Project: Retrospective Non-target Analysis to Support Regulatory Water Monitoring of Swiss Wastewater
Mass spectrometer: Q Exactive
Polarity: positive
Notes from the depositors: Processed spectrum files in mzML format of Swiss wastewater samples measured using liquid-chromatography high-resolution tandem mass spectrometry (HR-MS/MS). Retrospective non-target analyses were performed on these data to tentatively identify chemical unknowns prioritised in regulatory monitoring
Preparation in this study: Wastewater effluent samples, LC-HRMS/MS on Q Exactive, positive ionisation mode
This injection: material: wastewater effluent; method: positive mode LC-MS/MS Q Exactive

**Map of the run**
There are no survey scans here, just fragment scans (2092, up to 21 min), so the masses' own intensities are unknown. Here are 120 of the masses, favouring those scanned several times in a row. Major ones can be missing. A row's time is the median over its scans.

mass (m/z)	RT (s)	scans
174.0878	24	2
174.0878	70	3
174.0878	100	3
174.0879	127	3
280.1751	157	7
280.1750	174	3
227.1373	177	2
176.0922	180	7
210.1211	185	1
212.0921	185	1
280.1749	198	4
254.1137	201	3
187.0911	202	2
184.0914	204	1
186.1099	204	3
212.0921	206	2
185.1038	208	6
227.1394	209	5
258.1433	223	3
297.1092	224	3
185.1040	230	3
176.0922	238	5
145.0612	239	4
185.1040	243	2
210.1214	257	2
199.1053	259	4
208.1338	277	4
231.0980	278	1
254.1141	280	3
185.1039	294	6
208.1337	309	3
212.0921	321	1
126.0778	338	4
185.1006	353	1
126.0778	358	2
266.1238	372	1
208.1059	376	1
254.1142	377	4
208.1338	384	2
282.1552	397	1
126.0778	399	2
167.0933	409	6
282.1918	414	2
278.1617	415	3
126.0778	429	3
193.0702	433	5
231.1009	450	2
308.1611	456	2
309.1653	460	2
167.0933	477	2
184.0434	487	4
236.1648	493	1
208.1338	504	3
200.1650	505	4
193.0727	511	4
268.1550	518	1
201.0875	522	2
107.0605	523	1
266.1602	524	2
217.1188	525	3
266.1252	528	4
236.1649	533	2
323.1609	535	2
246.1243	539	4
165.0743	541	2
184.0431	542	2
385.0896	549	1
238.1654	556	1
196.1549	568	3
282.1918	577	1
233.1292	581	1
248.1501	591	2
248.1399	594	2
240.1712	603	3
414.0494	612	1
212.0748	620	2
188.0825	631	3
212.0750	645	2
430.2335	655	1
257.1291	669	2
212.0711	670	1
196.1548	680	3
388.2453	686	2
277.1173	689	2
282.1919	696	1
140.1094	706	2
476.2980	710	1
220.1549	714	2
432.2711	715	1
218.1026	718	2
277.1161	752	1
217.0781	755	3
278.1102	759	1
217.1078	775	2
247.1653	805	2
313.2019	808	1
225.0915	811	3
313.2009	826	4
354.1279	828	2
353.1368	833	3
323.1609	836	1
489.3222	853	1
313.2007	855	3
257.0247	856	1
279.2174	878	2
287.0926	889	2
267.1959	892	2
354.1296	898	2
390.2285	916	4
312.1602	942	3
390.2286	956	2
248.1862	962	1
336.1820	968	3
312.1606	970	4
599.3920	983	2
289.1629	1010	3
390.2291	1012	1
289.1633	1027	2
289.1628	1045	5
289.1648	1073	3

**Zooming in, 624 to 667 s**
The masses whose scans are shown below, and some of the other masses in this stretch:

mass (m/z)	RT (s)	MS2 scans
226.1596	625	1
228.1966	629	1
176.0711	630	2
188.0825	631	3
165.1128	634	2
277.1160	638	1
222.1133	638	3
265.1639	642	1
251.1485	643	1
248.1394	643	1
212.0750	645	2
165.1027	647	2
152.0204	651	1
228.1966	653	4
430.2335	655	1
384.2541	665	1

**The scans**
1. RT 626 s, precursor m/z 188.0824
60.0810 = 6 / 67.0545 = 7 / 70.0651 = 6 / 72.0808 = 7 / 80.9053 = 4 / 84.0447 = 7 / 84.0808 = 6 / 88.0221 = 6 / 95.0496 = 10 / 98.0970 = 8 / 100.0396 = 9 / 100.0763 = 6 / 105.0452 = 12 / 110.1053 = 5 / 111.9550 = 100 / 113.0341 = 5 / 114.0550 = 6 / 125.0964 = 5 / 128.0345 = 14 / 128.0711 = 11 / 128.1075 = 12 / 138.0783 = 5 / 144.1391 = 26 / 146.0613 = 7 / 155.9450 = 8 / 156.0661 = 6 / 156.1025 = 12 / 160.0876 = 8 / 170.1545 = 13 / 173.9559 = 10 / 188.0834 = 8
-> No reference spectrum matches. No formula scored well. Low-mass fragments fit 160.0876 C9H10N3+, 128.1075 C7H14NO+, 105.0452 C6H5N2+, 98.0970 C6H12N+, 95.0496 C6H7O+.

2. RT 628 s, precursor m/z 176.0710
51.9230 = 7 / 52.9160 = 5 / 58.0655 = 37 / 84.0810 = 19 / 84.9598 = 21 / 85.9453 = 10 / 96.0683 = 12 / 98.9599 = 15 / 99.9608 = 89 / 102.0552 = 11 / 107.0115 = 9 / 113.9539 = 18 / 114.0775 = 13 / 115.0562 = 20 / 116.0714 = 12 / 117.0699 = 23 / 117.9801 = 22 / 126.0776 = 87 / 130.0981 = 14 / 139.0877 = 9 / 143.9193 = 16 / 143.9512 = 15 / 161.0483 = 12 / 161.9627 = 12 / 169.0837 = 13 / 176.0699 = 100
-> Ion formula probably C10H10NO2+. This scan alone may not settle the call. Some main peaks are unassigned, so the spectrum may be mixed.

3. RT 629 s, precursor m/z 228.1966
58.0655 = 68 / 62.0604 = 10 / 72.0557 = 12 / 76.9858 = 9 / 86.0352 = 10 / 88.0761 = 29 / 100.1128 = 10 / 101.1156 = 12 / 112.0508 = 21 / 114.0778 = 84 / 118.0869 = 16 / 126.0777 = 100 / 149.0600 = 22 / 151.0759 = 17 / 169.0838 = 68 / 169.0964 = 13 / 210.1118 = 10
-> Ion formula probably C13H26NO2+.

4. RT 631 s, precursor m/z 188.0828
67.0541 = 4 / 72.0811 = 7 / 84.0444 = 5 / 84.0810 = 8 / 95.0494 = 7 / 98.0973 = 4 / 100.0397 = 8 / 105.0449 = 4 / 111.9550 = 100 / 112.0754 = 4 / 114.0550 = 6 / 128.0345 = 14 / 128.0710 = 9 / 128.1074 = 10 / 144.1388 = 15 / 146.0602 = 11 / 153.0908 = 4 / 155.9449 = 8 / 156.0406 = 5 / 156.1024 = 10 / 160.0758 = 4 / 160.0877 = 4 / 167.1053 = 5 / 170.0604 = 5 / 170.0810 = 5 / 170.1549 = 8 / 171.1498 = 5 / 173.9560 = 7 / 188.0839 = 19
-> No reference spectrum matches. No formula scored well. Low-mass fragments fit 146.0602 C9H8NO+, 128.1074 C7H14NO+, 95.0494 C6H7O+, 84.0810 C5H10N+, 72.0811 C4H10N+.

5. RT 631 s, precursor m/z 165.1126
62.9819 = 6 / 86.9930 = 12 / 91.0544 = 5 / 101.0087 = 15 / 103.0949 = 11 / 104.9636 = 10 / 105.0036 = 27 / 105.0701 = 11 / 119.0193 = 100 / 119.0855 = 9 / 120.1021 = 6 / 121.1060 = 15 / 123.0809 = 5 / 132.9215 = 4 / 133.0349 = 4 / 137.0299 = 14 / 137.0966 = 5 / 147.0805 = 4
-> Ion formula probably C7H17O4+. This spectrum alone may not be enough to confirm it.

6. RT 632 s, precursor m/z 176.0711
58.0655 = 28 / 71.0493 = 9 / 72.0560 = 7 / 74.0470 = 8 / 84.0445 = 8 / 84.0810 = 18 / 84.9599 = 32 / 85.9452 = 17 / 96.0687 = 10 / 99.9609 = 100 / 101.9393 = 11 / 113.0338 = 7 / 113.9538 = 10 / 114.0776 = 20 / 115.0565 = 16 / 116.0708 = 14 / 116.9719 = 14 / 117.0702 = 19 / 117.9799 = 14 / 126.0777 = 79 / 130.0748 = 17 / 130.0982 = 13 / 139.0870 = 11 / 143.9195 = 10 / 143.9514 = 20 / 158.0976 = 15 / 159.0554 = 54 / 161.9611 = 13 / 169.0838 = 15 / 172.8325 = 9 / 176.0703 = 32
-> Ion formula probably C10H10NO2+. This scan alone may not settle the call. Some main peaks are unassigned, so the spectrum may be mixed.

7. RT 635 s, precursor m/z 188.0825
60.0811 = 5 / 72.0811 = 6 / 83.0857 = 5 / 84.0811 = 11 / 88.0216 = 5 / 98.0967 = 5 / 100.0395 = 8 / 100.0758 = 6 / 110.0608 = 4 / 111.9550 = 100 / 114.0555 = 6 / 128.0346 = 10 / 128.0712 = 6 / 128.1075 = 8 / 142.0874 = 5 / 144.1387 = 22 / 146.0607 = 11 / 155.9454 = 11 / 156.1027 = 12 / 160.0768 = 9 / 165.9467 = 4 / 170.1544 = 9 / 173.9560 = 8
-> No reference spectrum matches. No formula scored well. Low-mass fragments fit 128.1075 C7H14NO+, 100.0758 C5H10NO+, 84.0811 C5H10N+, 72.0811 C4H10N+, 60.0811 C3H10N+.

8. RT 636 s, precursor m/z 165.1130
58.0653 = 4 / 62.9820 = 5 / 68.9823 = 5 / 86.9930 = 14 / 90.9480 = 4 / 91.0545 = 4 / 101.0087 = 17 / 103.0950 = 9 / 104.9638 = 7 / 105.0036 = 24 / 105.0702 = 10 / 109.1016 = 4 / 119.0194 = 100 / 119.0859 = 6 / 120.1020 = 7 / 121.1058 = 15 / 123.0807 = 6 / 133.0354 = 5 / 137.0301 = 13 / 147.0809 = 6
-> Ion formula probably C7H17O4+. This spectrum alone may not be enough to confirm it. Some main peaks are unassigned, so the spectrum may be mixed.

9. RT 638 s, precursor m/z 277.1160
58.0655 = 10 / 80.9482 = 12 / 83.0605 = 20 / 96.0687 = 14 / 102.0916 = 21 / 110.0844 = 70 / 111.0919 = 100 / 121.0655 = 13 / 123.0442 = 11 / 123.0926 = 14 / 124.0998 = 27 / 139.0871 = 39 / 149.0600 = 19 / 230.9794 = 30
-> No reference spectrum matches. No formula scored well. Low-mass fragments fit 139.0871 C7H11N2O+, 121.0655 C8H9O+, 111.0919 C6H11N2+, 102.0916 C5H12NO+, 83.0605 C4H7N2+.

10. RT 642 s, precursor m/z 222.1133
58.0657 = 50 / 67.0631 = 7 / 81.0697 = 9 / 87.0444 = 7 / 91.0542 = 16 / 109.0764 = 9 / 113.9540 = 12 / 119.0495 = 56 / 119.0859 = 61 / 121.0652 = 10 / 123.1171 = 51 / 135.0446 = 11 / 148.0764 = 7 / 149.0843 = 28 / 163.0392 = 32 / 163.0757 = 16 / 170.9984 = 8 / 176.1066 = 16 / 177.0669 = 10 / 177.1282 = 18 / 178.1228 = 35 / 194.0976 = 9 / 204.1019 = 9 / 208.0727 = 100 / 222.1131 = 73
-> Fragment formulas: 123.1171 C9H15+, 119.0859 C9H11+, 119.0495 C8H7O+, 58.0657 C3H8N+. Likely formula C12H15NO3 ([M+H]+, ion C12H16NO3+). Confidence 0.76.

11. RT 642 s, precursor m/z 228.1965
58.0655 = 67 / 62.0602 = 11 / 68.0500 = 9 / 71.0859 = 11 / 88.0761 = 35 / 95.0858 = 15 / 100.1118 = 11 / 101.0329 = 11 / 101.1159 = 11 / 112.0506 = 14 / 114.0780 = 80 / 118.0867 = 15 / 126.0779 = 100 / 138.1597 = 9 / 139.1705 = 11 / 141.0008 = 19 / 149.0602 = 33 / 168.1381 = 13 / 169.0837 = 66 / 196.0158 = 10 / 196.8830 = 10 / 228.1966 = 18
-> Fragments: 168.1381 C10H18NO+, 118.0867 C5H12NO2+, 95.0858 C7H11+, 88.0761 C4H10NO+, 62.0602 C2H8NO+, 58.0655 C3H8N+. Ion formula probably C13H26NO2+.

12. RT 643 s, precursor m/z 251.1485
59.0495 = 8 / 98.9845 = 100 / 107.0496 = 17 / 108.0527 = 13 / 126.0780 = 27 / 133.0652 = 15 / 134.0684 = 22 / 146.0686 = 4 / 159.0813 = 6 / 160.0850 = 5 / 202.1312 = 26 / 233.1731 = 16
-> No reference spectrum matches. No formula scored well. Low-mass fragments fit 107.0496 C7H7O+, 59.0495 C3H7O+.

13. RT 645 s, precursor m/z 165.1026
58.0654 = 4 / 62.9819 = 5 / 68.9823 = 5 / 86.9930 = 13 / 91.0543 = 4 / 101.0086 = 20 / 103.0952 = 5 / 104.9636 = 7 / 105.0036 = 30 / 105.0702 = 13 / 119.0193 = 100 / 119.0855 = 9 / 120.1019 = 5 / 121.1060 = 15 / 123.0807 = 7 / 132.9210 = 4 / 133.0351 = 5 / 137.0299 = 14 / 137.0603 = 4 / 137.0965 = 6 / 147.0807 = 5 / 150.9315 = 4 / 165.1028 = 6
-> Ion formula probably C9H13N2O+. This spectrum alone may not be enough to confirm it. Some main peaks are unassigned, so the spectrum may be mixed.

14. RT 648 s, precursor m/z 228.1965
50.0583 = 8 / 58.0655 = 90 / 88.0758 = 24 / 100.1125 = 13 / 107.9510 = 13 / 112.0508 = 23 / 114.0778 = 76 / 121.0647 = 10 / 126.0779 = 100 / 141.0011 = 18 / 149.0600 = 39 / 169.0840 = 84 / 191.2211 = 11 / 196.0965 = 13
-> Peaks explained: 121.0647 C8H9O+, 100.1125 C6H14N+, 88.0758 C4H10NO+, 58.0655 C3H8N+. Ion formula probably C13H26NO2+.

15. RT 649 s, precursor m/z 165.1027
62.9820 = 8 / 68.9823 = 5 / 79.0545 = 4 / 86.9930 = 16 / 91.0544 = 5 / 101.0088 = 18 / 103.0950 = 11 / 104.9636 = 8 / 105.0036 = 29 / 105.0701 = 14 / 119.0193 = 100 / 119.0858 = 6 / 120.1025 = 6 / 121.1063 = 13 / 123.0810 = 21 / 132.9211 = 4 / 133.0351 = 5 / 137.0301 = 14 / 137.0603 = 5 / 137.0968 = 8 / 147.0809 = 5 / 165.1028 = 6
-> Ion formula probably C9H13N2O+. This spectrum alone may not be enough to confirm it.

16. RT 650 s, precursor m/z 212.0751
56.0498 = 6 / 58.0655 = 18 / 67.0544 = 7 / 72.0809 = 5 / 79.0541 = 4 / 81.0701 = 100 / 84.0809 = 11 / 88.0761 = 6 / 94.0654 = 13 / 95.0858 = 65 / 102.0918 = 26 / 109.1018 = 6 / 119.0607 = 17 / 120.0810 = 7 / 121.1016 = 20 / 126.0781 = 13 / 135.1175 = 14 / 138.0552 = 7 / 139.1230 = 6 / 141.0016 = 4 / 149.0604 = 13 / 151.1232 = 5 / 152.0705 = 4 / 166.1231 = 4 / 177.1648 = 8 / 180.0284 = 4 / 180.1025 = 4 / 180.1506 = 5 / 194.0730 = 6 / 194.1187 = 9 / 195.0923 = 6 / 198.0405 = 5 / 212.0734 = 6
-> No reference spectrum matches. Formula candidates: C10H14NO2S+ 0.39. Low-mass fragments fit 121.1016 C9H13+, 95.0858 C7H11+, 94.0654 C6H8N+, 81.0701 C6H9+, 58.0655 C3H8N+.

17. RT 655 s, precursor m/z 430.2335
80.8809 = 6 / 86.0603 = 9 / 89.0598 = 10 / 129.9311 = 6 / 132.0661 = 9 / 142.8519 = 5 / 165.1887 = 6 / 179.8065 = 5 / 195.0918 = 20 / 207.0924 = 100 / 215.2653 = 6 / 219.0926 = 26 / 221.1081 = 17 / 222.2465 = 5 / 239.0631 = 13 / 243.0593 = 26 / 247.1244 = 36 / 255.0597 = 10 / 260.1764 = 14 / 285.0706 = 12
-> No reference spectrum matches. No formula scored well. Low-mass fragments fit 132.0661 C5H10NO3+, 89.0598 C4H9O2+, 86.0603 C4H8NO+.

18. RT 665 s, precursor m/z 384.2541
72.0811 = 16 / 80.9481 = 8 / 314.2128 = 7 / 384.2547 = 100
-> Likely formula C24H33NO3 ([M+H]+, ion C24H34NO3+). Confidence 0.87.
Ranked candidates for C24H33NO3 [M+H]+:
  0.49 Denaverine, CCC(CC)COC(C(=O)OCCN(C)C)(c1ccccc1)c1ccccc1
  0.51 none of these

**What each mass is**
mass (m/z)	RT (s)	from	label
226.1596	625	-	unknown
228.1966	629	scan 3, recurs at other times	tentatively C13H26NO2+ (perhaps background, or a peak's tail)
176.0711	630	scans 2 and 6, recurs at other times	tentatively C10H10NO2+ (the spectrum may be mixed) (perhaps background, or a peak's tail)
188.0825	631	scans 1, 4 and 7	unknown
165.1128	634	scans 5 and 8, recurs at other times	tentatively C7H17O4+ (perhaps background, or a peak's tail)
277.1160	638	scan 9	unknown
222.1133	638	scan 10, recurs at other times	probably C12H15NO3 [M+H]+ (perhaps background, or a peak's tail)
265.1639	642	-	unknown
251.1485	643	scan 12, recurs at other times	unknown (perhaps background, or a peak's tail)
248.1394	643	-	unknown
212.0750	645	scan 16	unknown
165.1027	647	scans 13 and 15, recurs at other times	tentatively C9H13N2O+ (the spectrum may be mixed) (perhaps background, or a peak's tail)
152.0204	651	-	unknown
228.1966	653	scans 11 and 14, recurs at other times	tentatively C13H26NO2+ (perhaps background, or a peak's tail)
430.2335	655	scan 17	unknown
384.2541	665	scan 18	probably C24H33NO3 [M+H]+